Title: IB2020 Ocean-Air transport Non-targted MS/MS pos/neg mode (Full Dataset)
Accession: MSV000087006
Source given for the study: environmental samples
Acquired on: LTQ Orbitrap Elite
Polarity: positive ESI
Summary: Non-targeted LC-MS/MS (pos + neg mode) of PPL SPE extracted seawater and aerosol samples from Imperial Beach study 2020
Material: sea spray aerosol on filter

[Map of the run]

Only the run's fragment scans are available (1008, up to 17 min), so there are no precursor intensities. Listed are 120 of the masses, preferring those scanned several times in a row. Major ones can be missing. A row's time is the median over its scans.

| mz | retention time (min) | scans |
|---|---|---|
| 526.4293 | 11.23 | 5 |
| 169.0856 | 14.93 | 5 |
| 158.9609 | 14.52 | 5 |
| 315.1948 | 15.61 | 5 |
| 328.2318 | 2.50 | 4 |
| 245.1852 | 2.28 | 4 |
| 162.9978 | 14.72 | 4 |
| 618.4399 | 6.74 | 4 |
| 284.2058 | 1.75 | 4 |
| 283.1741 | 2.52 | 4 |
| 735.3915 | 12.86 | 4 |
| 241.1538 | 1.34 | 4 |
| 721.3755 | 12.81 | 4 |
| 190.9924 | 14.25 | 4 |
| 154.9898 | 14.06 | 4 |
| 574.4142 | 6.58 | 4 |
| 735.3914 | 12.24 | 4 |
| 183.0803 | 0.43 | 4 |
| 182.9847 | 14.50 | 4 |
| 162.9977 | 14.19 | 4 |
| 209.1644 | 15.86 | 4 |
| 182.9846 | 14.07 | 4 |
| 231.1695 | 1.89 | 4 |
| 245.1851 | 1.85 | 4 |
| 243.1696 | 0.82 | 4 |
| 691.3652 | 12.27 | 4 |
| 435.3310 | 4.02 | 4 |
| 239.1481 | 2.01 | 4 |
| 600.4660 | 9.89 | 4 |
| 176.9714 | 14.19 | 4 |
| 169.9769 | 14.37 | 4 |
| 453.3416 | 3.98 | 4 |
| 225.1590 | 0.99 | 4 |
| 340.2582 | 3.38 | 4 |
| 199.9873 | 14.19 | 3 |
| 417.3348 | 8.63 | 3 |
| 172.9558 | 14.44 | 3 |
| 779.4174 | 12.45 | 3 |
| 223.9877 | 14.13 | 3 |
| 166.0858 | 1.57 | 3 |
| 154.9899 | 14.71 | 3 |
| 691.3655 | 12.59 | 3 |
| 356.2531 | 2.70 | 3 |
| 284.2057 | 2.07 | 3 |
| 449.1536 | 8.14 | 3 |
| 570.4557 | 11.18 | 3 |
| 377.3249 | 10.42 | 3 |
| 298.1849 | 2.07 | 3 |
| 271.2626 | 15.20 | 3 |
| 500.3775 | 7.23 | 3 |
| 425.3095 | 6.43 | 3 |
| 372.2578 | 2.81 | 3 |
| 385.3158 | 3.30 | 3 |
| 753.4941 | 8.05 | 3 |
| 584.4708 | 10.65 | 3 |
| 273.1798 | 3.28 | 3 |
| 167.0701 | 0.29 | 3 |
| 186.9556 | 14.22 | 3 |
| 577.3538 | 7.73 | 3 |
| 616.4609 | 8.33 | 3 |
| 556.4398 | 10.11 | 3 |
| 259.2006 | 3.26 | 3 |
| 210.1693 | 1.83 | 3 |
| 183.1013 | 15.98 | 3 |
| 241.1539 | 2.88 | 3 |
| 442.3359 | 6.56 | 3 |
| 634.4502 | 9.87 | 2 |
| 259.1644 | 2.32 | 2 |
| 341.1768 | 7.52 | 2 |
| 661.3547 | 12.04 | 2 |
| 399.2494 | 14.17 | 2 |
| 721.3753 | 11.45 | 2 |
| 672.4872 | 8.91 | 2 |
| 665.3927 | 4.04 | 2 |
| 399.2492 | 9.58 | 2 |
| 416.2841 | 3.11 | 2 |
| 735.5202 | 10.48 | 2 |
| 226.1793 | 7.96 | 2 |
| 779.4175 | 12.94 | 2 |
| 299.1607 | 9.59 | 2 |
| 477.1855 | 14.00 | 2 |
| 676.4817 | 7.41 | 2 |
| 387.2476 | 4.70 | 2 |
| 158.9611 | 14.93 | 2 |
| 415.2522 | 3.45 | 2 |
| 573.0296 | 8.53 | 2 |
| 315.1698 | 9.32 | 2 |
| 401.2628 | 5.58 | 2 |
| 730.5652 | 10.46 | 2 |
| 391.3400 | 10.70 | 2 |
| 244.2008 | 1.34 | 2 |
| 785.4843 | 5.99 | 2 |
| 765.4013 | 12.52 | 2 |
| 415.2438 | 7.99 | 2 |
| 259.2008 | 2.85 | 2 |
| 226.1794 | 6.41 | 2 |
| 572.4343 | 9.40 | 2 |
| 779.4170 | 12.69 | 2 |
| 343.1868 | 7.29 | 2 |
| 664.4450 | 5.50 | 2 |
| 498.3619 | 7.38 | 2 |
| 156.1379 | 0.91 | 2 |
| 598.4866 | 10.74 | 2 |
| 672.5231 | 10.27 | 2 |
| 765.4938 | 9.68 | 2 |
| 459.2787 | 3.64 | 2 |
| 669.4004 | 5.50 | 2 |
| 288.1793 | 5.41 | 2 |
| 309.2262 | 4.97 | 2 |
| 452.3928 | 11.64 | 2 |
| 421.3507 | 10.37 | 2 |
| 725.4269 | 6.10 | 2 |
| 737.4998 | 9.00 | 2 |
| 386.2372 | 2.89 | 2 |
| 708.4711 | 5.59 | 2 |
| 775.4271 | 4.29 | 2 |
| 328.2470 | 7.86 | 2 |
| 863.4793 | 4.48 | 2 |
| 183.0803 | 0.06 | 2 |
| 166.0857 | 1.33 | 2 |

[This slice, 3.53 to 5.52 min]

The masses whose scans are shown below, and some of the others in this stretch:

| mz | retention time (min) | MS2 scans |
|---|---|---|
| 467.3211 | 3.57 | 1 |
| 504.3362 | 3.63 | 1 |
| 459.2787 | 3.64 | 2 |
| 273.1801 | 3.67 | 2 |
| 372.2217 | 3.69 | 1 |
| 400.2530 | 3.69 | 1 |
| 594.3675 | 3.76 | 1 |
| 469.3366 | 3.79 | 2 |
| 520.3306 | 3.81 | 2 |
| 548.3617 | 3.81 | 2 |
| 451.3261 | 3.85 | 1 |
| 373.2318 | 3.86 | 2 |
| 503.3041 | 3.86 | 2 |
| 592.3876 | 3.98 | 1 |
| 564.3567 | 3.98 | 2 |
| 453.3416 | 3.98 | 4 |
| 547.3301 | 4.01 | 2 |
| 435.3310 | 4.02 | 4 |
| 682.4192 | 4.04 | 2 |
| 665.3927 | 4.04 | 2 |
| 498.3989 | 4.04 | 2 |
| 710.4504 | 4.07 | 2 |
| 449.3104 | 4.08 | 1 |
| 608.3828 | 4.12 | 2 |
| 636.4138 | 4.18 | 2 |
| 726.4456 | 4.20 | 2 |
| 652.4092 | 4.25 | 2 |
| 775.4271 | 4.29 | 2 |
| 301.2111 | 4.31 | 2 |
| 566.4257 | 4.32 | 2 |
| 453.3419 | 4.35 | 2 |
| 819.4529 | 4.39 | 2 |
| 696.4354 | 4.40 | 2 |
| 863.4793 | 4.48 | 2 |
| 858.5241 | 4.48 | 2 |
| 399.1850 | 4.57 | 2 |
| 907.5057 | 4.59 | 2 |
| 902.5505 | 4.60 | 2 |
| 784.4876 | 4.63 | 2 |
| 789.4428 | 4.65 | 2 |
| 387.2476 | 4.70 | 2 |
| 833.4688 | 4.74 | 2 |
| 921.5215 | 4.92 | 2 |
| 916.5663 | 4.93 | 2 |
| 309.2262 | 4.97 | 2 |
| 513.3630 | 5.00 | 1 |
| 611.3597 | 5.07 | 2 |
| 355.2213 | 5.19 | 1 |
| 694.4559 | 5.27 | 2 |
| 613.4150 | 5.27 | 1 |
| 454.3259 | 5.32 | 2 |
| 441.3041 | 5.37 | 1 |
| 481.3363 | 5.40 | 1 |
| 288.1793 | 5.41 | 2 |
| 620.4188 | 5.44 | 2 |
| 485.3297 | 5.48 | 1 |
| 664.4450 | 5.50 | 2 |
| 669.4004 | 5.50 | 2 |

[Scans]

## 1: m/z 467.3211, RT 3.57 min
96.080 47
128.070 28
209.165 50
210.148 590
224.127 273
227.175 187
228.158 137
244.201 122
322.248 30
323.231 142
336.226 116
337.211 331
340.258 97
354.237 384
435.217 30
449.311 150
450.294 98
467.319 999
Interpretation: Likely formula C24H42N4O5 ([M+H]+, ion C24H43N4O5+). Estimated probability 0.80.
Peaks: m/z 96.080 C6H10N+; m/z 128.070 C6H10NO2+; m/z 210.148 C12H20NO2+; m/z 224.127 C12H18NO3+; m/z 227.175 C12H23N2O2+; m/z 228.158 C12H22NO3+; m/z 244.201 C12H26N3O2+; m/z 323.231 C18H31N2O3+; m/z 336.226 C18H30N3O3+; m/z 337.211 C18H29N2O4+; m/z 340.258 C18H34N3O3+; m/z 354.237 C18H32N3O4+; m/z 449.311 C24H41N4O4+ loss of H2O; m/z 450.294 C24H40N3O5+ loss of NH3; m/z 467.319 precursor

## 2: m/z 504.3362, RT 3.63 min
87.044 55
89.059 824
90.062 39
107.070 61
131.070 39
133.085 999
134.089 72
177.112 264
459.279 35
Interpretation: [M+NH4]+ of C22H46O11; best candidate, uncertain: CCOCCOCCOCCOCCOCCOCCOCCOCCOCCOCCO. Estimated probability 0.64.
Peaks: m/z 87.044 C4H7O2+; m/z 89.059 C4H9O2+; m/z 107.070 C4H11O3+; m/z 133.085 C6H13O3+; m/z 177.112 C8H17O4+
Ranked candidates for C22H46O11 [M+NH4]+: CCOCCOCCOCCOCCOCCOCCOCCOCCOCCOCCO, p=64%; OCCOCCOCCOCCOCCCCOCCOCCOCCOCCOCCO, p=3%; something else, p=33%

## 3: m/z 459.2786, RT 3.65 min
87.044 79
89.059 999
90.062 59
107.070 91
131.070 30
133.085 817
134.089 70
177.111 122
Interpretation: Likely decaethylene glycol, OCCOCCOCCOCCOCCOCCOCCOCCOCCOCCO (C20H42O11, [M+H]+). Estimated probability 0.71.
Peaks: m/z 87.044 C4H7O2+; m/z 89.059 C4H9O2+; m/z 107.070 C4H11O3+; m/z 133.085 C6H13O3+; m/z 177.111 C8H17O4+
Ranked candidates for C20H42O11 [M+H]+: decaethylene glycol, OCCOCCOCCOCCOCCOCCOCCOCCOCCOCCO, p=71%; something else, p=29%

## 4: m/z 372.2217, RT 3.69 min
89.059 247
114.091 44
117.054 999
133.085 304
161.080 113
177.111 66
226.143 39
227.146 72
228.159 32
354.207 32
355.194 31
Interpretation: The ion is C15H34NO9+. Estimated probability 1.00.
Peaks: m/z 89.059 C4H9O2+; m/z 117.054 C5H9O3+; m/z 133.085 C6H13O3+; m/z 161.080 C7H13O4+; m/z 177.111 C8H17O4+

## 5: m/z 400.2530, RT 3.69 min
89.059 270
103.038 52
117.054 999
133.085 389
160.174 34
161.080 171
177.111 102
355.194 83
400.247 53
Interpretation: Likely formula C17H34O9 ([M+NH4]+, ion C17H38NO9+). Estimated probability 0.86.
Peaks: m/z 89.059 C4H9O2+; m/z 103.038 C4H7O3+; m/z 117.054 C5H9O3+; m/z 133.085 C6H13O3+; m/z 161.080 C7H13O4+; m/z 177.111 C8H17O4+; m/z 355.194 C15H31O9+ loss of C2H7N
Ranked candidates for C17H34O9 [M+NH4]+: CCOCCOCCOCCOCCOCCOCCOCC(=O)OC, p=50%; CCOC(=O)CCOCCOCCOCCOCCOCCOCCO, p=14%; something else, p=36%

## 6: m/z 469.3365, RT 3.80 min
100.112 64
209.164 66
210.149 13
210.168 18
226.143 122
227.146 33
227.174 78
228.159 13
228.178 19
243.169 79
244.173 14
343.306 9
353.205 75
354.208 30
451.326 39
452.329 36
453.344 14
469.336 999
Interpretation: Likely formula C24H44N4O5 ([M+H]+, ion C24H45N4O5+). Estimated probability 0.84.
Peaks: m/z 100.112 C6H14N+; m/z 209.164 C12H21N2O+; m/z 210.149 C12H20NO2+; m/z 226.143 C12H20NO3+; m/z 227.174 C12H23N2O2+; m/z 228.159 C12H22NO3+; m/z 243.169 C12H23N2O3+; m/z 353.205 C18H29N2O5+; m/z 451.326 C24H43N4O4+ loss of H2O; m/z 469.336 precursor
Ranked candidates for C24H44N4O5 [M+H]+: O=C1CCCCC(=O)NCCCCCCNC(=O)CC(O)CCC(=O)NCCCCCCN1 (in silico), p=9%; O=C1CCCCC(=O)NCCCCCCNC(=O)C(O)CCCC(=O)NCCCCCCN1 (in silico), p=3%; O=C1CCCCC(=O)NCCCCC(O)CNC(=O)CCCCC(=O)NCCCCCCN1 (in silico), p=3%; something else, p=85%

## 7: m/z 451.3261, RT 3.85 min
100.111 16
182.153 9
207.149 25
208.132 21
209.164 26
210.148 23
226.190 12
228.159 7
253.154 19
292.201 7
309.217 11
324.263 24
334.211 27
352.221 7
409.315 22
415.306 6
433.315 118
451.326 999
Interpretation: Elutes with scan 6, and the two masses fit one molecule, C24H44N4O5, as [M+H]+ there and [M+H-H2O]+ here. So this ion is probably C24H43N4O4+.
Peaks: m/z 100.111 C6H14N+; m/z 182.153 C11H20NO+; m/z 207.149 C12H19N2O+; m/z 208.132 C12H18NO2+; m/z 209.164 C12H21N2O+; m/z 210.148 C12H20NO2+; m/z 226.190 C12H24N3O+; m/z 228.159 C12H22NO3+; m/z 253.154 C13H21N2O3+; m/z 292.201 C16H26N3O2+; m/z 309.217 C17H29N2O3+; m/z 324.263 C18H34N3O2+; m/z 334.211 C18H28N3O3+; m/z 352.221 C18H30N3O4+ loss of C6H13N; m/z 409.315 C22H41N4O3+ loss of C2H2O; m/z 415.306 C24H39N4O2+ loss of 2 H2O; m/z 433.315 C24H41N4O3+ loss of H2O; m/z 451.326 precursor

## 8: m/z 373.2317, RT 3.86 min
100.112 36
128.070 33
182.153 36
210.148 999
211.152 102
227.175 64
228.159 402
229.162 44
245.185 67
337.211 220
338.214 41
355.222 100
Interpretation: Likely O=C(O)CCCCC(=O)NCCCCCCNC(=O)CCCCC(=O)O (C18H32N2O6, [M+H]+). Estimated probability 0.73.
Peaks: m/z 210.148 C12H20NO2+; m/z 227.175 C12H23N2O2+; m/z 228.159 C12H22NO3+; m/z 245.185 C12H25N2O3+; m/z 337.211 C18H29N2O4+ loss of 2 H2O; m/z 355.222 C18H31N2O5+ loss of H2O
Ranked candidates for C18H32N2O6 [M+H]+: O=C(O)CCCCC(=O)NCCCCCCNC(=O)CCCCC(=O)O, p=73%; something else, p=27%

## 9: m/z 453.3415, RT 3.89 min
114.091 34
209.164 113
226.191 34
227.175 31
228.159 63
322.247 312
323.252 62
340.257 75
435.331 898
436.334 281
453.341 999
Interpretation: [M+H]+ of C24H44N4O4; best candidate, uncertain: O=C1CCCCCNC(=O)CCCCCNC(=O)CCCCCNC(=O)CCCCCN1. Estimated probability 0.65.
Peaks: m/z 209.164 C12H21N2O+; m/z 228.159 C12H22NO3+; m/z 322.247 C18H32N3O2+; m/z 340.257 C18H34N3O3+; m/z 435.331 C24H43N4O3+ loss of H2O; m/z 453.341 precursor
Ranked candidates for C24H44N4O4 [M+H]+: O=C1CCCCCNC(=O)CCCCCNC(=O)CCCCCNC(=O)CCCCCN1, p=65%; something else, p=35%

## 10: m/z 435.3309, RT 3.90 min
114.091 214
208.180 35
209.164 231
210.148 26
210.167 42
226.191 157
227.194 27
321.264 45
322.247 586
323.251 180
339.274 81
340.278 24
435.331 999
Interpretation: Appears at about the same time as scan 9, and together they fit one molecule, C24H44N4O4, as [M+H]+ there and [M+H-H2O]+ here. That would make the ion C24H43N4O3+.
Peaks: m/z 114.091 C6H12NO+; m/z 208.180 C12H22N3+; m/z 209.164 C12H21N2O+; m/z 210.148 C12H20NO2+; m/z 226.191 C12H24N3O+; m/z 321.264 C18H33N4O+; m/z 322.247 C18H32N3O2+; m/z 339.274 C18H35N4O2+ loss of C6H8O; m/z 435.331 precursor

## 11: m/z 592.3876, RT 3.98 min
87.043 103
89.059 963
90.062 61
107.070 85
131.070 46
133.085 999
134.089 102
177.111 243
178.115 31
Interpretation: Likely formula C26H54O13 ([M+NH4]+, ion C26H58NO13+). Estimated probability 0.77. Likely class: Organooxygen compounds.
Peaks: m/z 87.043 C4H7O2+; m/z 89.059 C4H9O2+; m/z 107.070 C4H11O3+; m/z 131.070 C6H11O3+; m/z 133.085 C6H13O3+; m/z 177.111 C8H17O4+
Ranked candidates for C26H54O13 [M+NH4]+: CCOCCOCCOCCOCCOCCOCCOCCOCCOCCOCCOCCOCCO, p=43%; OCCOCCOCCOCCOCCOCCCCOCCOCCOCCOCCOCCOCCO, p=5%; something else, p=52%

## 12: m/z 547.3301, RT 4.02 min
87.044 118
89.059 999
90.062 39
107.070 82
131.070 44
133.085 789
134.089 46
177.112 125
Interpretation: Likely dodecaethylene glycol, OCCOCCOCCOCCOCCOCCOCCOCCOCCOCCOCCOCCO (C24H50O13, [M+H]+). Estimated probability 0.84.
Peaks: m/z 87.044 C4H7O2+; m/z 89.059 C4H9O2+; m/z 107.070 C4H11O3+; m/z 131.070 C6H11O3+; m/z 133.085 C6H13O3+; m/z 177.112 C8H17O4+
Ranked candidates for C24H50O13 [M+H]+: dodecaethylene glycol, OCCOCCOCCOCCOCCOCCOCCOCCOCCOCCOCCOCCO, p=84%; something else, p=16%

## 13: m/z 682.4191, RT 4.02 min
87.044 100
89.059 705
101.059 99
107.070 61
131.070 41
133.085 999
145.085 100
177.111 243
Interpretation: Likely formula C29H60O16 ([M+NH4]+, ion C29H64NO16+). Estimated probability 0.79.
Peaks: m/z 87.044 C4H7O2+; m/z 89.059 C4H9O2+; m/z 101.059 C5H9O2+; m/z 107.070 C4H11O3+; m/z 131.070 C6H11O3+; m/z 133.085 C6H13O3+; m/z 145.085 C7H13O3+; m/z 177.111 C8H17O4+
Ranked candidates for C29H60O16 [M+NH4]+: OCCOCCOCCOCCOCCOCCOCCOCC(O)COCCOCCOCCOCCOCCOCCO (in silico), p=9%; COC(O)COCCOCCOCCOCCOCCOCCOCCOCCOCCOCCOCCOCCOCCO, p=5%; OCCOCCOCCOCCOCCOCCOCC(O)CC(O)COCCOCCOCCOCCOCCOCCO (in silico), p=3%; something else, p=83%

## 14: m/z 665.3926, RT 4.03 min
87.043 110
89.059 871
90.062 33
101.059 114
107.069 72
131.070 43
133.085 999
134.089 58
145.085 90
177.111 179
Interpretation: Elutes with scan 13, and the two masses fit one molecule, C29H60O16, as [M+NH4]+ there and [M+H]+ here. The ion is then C29H61O16+.
Peaks: m/z 87.043 C4H7O2+; m/z 89.059 C4H9O2+; m/z 101.059 C5H9O2+; m/z 107.069 C4H11O3+; m/z 131.070 C6H11O3+; m/z 133.085 C6H13O3+; m/z 145.085 C7H13O3+; m/z 177.111 C8H17O4+
Ranked candidates for C29H60O16 [M+H]+: OCCOCCOCCOCCOCCOCCOCCOCC(O)COCCOCCOCCOCCOCCOCCO (in silico), p=5%; OCCOCCOCCOCCOCCOCCOCCOCCOCCOCCOCCOCCOCCOCC(O)CO (in silico), p=3%; OCCOCCOCCOCCOCCOCCOCCOCOCCOCCOCCOCCOCCOCCOCCO (in silico), p=3%; something else, p=89%

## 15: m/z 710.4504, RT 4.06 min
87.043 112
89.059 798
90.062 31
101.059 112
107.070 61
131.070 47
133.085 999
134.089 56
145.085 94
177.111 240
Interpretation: Likely formula C31H64O16 ([M+NH4]+, ion C31H68NO16+). Estimated probability 0.84.
Peaks: m/z 87.043 C4H7O2+; m/z 89.059 C4H9O2+; m/z 101.059 C5H9O2+; m/z 107.070 C4H11O3+; m/z 131.070 C6H11O3+; m/z 133.085 C6H13O3+; m/z 145.085 C7H13O3+; m/z 177.111 C8H17O4+
Ranked candidates for C31H64O16 [M+NH4]+: COCCOCCOCCOCCOCCOCCOCCOCCOCCOCCOCCOCCOCCOCCOCCO, p=15%; OCCOCCOCCOCCOCCOCCOCCCOCCOCCOCCOCCOCCOCCOCCOCCO (in silico), p=3%; CC(COCCOCCOCCOCCOCCOCCOCCO)OCCOCCOCCOCCOCCOCCOCCO (in silico), p=3%; OCCOCCOCCOCCOCCOCCOCCOCCCOCCOCCOCCOCCOCCOCCOCCO (in silico), p=3%; something else, p=76%

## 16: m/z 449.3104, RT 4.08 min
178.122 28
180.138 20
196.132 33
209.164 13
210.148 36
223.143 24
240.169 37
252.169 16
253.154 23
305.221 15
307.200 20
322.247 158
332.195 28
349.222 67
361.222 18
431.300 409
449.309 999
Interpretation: The ion is C24H41N4O4+. Estimated probability 0.99.
Peaks: m/z 178.122 C11H16NO+; m/z 180.138 C11H18NO+; m/z 196.132 C11H18NO2+; m/z 210.148 C12H20NO2+; m/z 223.143 C12H19N2O2+; m/z 240.169 C12H22N3O2+; m/z 252.169 C13H22N3O2+; m/z 253.154 C13H21N2O3+; m/z 307.200 C17H27N2O3+; m/z 322.247 C18H32N3O2+; m/z 332.195 C18H26N3O3+; m/z 349.222 C18H29N4O3+; m/z 361.222 C19H29N4O3+ loss of C5H12O; m/z 431.300 C24H39N4O3+ loss of H2O; m/z 449.309 precursor

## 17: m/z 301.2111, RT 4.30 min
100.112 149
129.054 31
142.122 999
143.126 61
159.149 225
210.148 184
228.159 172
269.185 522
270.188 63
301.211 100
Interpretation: Likely formula C15H28N2O4 ([M+H]+, ion C15H29N2O4+). Estimated probability 0.99. Likely class: Fatty Acyls.
Peaks: m/z 100.112 C6H14N+; m/z 142.122 C8H16NO+; m/z 159.149 C8H19N2O+; m/z 210.148 C12H20NO2+ loss of C3H9NO2; m/z 228.159 C12H22NO3+ loss of C3H7NO; m/z 269.185 C14H25N2O3+ loss of CH4O; m/z 301.211 precursor
Ranked candidates for C15H28N2O4 [M+H]+: CC(=O)NCCCCCCNC(=O)CCCCCC(=O)O (in silico), p=6%; COC(=O)CCCCC(=O)NCCCCCCNC(C)=O (in silico), p=6%; something else, p=88%

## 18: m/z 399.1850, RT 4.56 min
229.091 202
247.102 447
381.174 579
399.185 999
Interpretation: Losses from the precursor: H2O to 381.174. Formula candidates: C19H32N2O3PS+ 0.10.

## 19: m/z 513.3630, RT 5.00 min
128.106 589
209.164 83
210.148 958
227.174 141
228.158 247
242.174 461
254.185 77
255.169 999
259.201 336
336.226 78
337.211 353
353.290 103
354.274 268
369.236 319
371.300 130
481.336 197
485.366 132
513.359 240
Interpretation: Likely formula C26H48N4O6 ([M+H]+, ion C26H49N4O6+). Estimated probability 0.99.
Peaks: m/z 128.106 C7H14NO+; m/z 209.164 C12H21N2O+; m/z 210.148 C12H20NO2+; m/z 227.174 C12H23N2O2+; m/z 228.158 C12H22NO3+; m/z 242.174 C13H24NO3+; m/z 254.185 C13H24N3O2+; m/z 255.169 C13H23N2O3+; m/z 259.201 C13H27N2O3+; m/z 336.226 C18H30N3O3+; m/z 337.211 C18H29N2O4+; m/z 353.290 C19H37N4O2+; m/z 354.274 C19H36N3O3+; m/z 369.236 C19H33N2O5+; m/z 371.300 C19H39N4O3+; m/z 481.336 C25H45N4O5+ loss of CH4O; m/z 485.366 C25H49N4O5+ loss of CO; m/z 513.359 precursor
Ranked candidates for C26H48N4O6 [M+H]+: COC(=O)CCCCC(=O)NCCCCCCNC(=O)CCCCC(=O)NCCCCCCNC=O (in silico), p=12%; something else, p=88%

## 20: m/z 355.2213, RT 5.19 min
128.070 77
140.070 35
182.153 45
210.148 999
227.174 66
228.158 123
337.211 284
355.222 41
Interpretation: Likely formula C18H30N2O5 ([M+H]+, ion C18H31N2O5+). Estimated probability 0.70.
Peaks: m/z 128.070 C6H10NO2+; m/z 182.153 C11H20NO+; m/z 210.148 C12H20NO2+; m/z 227.174 C12H23N2O2+; m/z 228.158 C12H22NO3+; m/z 337.211 C18H29N2O4+ loss of H2O; m/z 355.222 precursor

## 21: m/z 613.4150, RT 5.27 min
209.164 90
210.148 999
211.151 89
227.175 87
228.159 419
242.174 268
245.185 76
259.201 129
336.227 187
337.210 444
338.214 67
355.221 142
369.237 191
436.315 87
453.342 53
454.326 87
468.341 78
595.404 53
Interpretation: Likely formula C31H56N4O8 ([M+H]+, ion C31H57N4O8+). Estimated probability 0.88.
Peaks: m/z 209.164 C12H21N2O+; m/z 210.148 C12H20NO2+; m/z 227.175 C12H23N2O2+; m/z 228.159 C12H22NO3+; m/z 242.174 C13H24NO3+; m/z 245.185 C12H25N2O3+; m/z 259.201 C13H27N2O3+; m/z 336.227 C18H30N3O3+; m/z 337.210 C18H29N2O4+; m/z 355.221 C18H31N2O5+; m/z 369.237 C19H33N2O5+; m/z 436.315 C24H42N3O4+; m/z 453.342 C24H45N4O4+; m/z 454.326 C24H44N3O5+; m/z 468.341 C25H46N3O5+; m/z 595.404 C31H55N4O7+ loss of H2O

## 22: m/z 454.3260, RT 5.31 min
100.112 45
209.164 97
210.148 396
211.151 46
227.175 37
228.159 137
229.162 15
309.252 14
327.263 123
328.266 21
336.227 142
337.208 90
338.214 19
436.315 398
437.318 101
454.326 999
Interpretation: Likely formula C24H43N3O5 ([M+H]+, ion C24H44N3O5+). Estimated probability 0.99.
Peaks: m/z 100.112 C6H14N+; m/z 209.164 C12H21N2O+; m/z 210.148 C12H20NO2+; m/z 227.175 C12H23N2O2+; m/z 228.159 C12H22NO3+; m/z 327.263 C18H35N2O3+; m/z 336.227 C18H30N3O3+; m/z 436.315 C24H42N3O4+ loss of H2O; m/z 454.326 precursor

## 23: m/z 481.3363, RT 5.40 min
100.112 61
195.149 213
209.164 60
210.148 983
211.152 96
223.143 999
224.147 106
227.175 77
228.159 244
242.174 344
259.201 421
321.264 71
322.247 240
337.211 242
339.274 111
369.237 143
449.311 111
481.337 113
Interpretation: Ion formula probably C25H45N4O5+. Estimated probability 0.63.
Peaks: m/z 100.112 C6H14N+; m/z 195.149 C11H19N2O+; m/z 209.164 C12H21N2O+; m/z 210.148 C12H20NO2+; m/z 223.143 C12H19N2O2+; m/z 227.175 C12H23N2O2+; m/z 228.159 C12H22NO3+; m/z 242.174 C13H24NO3+; m/z 259.201 C13H27N2O3+; m/z 321.264 C18H33N4O+; m/z 322.247 C18H32N3O2+; m/z 337.211 C18H29N2O4+; m/z 339.274 C18H35N4O2+; m/z 369.237 C19H33N2O5+; m/z 449.311 C24H41N4O4+ loss of CH4O; m/z 481.337 precursor

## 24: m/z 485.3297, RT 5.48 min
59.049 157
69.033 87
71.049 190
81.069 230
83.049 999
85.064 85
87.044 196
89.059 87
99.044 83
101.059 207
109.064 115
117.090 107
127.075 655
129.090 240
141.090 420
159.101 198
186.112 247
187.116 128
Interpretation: Likely formula C23H48O10 ([M+H]+, ion C23H49O10+). Estimated probability 0.91.
Peaks: m/z 59.049 C3H7O+; m/z 69.033 C4H5O+; m/z 71.049 C4H7O+; m/z 81.069 C6H9+; m/z 83.049 C5H7O+; m/z 85.064 C5H9O+; m/z 87.044 C4H7O2+; m/z 89.059 C4H9O2+; m/z 99.044 C5H7O2+; m/z 101.059 C5H9O2+; m/z 109.064 C7H9O+; m/z 117.090 C6H13O2+; m/z 127.075 C7H11O2+; m/z 129.090 C7H13O2+; m/z 141.090 C8H13O2+; m/z 159.101 C8H15O3+

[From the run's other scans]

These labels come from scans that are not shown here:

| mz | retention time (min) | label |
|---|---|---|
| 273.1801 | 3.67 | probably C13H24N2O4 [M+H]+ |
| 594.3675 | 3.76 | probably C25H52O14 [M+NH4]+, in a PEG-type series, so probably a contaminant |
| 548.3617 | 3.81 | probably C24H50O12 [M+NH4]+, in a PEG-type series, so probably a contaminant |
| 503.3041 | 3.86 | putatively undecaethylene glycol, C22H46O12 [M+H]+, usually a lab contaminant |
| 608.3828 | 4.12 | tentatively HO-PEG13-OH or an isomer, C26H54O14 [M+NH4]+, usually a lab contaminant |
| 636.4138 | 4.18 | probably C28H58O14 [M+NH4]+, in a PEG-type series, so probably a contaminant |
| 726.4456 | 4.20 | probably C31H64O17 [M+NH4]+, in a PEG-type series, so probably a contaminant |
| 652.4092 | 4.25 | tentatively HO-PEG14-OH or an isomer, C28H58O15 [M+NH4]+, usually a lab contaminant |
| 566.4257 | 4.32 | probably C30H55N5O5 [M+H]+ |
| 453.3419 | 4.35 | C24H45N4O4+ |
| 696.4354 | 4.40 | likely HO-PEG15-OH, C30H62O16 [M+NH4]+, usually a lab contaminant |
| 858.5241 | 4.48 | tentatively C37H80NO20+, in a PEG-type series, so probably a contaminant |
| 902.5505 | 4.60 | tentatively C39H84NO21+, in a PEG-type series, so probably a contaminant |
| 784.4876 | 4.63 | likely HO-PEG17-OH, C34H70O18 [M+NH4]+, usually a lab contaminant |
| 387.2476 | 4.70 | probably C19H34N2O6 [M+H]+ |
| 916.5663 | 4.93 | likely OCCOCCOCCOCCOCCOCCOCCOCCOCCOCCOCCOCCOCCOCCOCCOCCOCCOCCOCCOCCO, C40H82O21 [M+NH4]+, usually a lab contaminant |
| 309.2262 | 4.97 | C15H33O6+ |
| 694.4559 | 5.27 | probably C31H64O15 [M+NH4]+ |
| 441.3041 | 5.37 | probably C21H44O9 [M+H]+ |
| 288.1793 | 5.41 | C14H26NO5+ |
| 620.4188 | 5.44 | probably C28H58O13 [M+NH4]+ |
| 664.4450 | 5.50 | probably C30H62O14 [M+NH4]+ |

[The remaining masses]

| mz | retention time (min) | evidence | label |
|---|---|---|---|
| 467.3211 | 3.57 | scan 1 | probably C24H42N4O5 [M+H]+ |
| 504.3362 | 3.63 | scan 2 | tentatively CCOCCOCCOCCOCCOCCOCCOCCOCCOCCOCCO, C22H46O11 [M+NH4]+, usually a lab contaminant |
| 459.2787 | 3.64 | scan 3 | likely decaethylene glycol, C20H42O11 [M+H]+, usually a lab contaminant |
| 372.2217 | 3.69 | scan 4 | C15H34NO9+ |
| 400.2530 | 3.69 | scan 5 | probably C17H34O9 [M+NH4]+ |
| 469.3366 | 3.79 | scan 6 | probably C24H44N4O5 [M+H]+ |
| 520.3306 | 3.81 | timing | probably [M+NH4]+ of the molecule that gives 503.3041 (putatively undecaethylene glycol), usually a lab contaminant |
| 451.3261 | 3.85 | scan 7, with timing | probably [M+H-H2O]+ of the molecule that gives 469.3366 (C24H44N4O5) |
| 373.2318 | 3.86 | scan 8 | likely O=C(O)CCCCC(=O)NCCCCCCNC(=O)CCCCC(=O)O, C18H32N2O6 [M+H]+, usually a lab contaminant |
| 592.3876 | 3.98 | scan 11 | probably C26H54O13 [M+NH4]+, in a PEG-type series, so probably a contaminant |
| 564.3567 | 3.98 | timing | probably [M+NH4]+ of the molecule that gives 547.3301 (likely dodecaethylene glycol), usually a lab contaminant |
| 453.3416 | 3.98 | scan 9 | tentatively O=C1CCCCCNC(=O)CCCCCNC(=O)CCCCCNC(=O)CCCCCN1, C24H44N4O4 [M+H]+, usually a lab contaminant |
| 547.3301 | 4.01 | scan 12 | likely dodecaethylene glycol, C24H50O13 [M+H]+, usually a lab contaminant |
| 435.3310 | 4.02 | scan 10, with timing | probably [M+H-H2O]+ of the molecule that gives 453.3416 (tentatively O=C1CCCCCNC(=O)CCCCCNC(=O)CCCCCNC(=O)CCCCCN1), usually a lab contaminant |
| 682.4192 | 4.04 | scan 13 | probably C29H60O16 [M+NH4]+, in a PEG-type series, so probably a contaminant |
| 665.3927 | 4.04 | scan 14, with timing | probably [M+H]+ of the molecule that gives 682.4192 (C29H60O16), in a PEG-type series, so probably a contaminant |
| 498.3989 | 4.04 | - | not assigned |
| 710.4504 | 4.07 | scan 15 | probably C31H64O16 [M+NH4]+ |
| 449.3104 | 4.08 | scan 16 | C24H41N4O4+ |
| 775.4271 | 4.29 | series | probably a PEG-type polymer or detergent, in a series with steps of C2H4O |
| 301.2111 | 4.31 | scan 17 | probably C15H28N2O4 [M+H]+ |
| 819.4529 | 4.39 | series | probably a PEG-type polymer or detergent, in a series with steps of C2H4O |
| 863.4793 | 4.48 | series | probably a PEG-type polymer or detergent, in a series with steps of C2H4O |
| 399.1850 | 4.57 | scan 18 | not assigned |
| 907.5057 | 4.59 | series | probably a PEG-type polymer or detergent, in a series with steps of C2H4O |
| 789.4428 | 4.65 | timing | probably [M+Na]+ of the molecule that gives 784.4876 (likely HO-PEG17-OH), usually a lab contaminant |
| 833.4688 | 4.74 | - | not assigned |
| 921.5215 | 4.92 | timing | probably [M+Na]+ of the molecule that gives 916.5663 (C40H82O21), usually a lab contaminant |
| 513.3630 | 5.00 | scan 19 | probably C26H48N4O6 [M+H]+ |
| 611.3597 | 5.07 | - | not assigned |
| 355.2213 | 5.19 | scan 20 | probably C18H30N2O5 [M+H]+ |
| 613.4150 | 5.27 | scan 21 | probably C31H56N4O8 [M+H]+ |
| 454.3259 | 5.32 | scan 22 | probably C24H43N3O5 [M+H]+ |
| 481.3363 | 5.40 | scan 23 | tentatively C25H45N4O5+ |
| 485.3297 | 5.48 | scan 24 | probably C23H48O10 [M+H]+ |
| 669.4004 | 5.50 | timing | probably [M+Na]+ of the molecule that gives 664.4450 (C30H62O14) |

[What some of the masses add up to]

- At 3.79 min, 2 masses probably come from one molecule, C24H44N4O5: 469.3366 [M+H]+ and 451.3261 [M+H-H2O]+.
- At 3.86 min, 2 masses probably come from one molecule, putatively undecaethylene glycol (C22H46O12), usually a lab contaminant: 503.3041 [M+H]+ and 520.3306 [M+NH4]+.
- At 3.98 min, 2 masses probably come from one molecule, tentatively O=C1CCCCCNC(=O)CCCCCNC(=O)CCCCCNC(=O)CCCCCN1 (C24H44N4O4), usually a lab contaminant: 453.3416 [M+H]+ and 435.3310 [M+H-H2O]+.
- At 4.01 min, 2 masses probably come from one molecule, likely dodecaethylene glycol (C24H50O13), usually a lab contaminant: 547.3301 [M+H]+ and 564.3567 [M+NH4]+.
- At 4.04 min, 2 masses probably come from one molecule, C29H60O16, in a PEG-type series, so probably a contaminant: 682.4192 [M+NH4]+ and 665.3927 [M+H]+.
- At 4.63 min, 2 masses probably come from one molecule, likely HO-PEG17-OH (C34H70O18), usually a lab contaminant: 784.4876 [M+NH4]+ and 789.4428 [M+Na]+.
- At 4.93 min, 2 masses probably come from one molecule, likely OCCOCCOCCOCCOCCOCCOCCOCCOCCOCCOCCOCCOCCOCCOCCOCCOCCOCCOCCOCCO (C40H82O21), usually a lab contaminant: 916.5663 [M+NH4]+ and 921.5215 [M+Na]+.
- At 5.50 min, 2 masses probably come from one molecule, C30H62O14: 664.4450 [M+NH4]+ and 669.4004 [M+Na]+.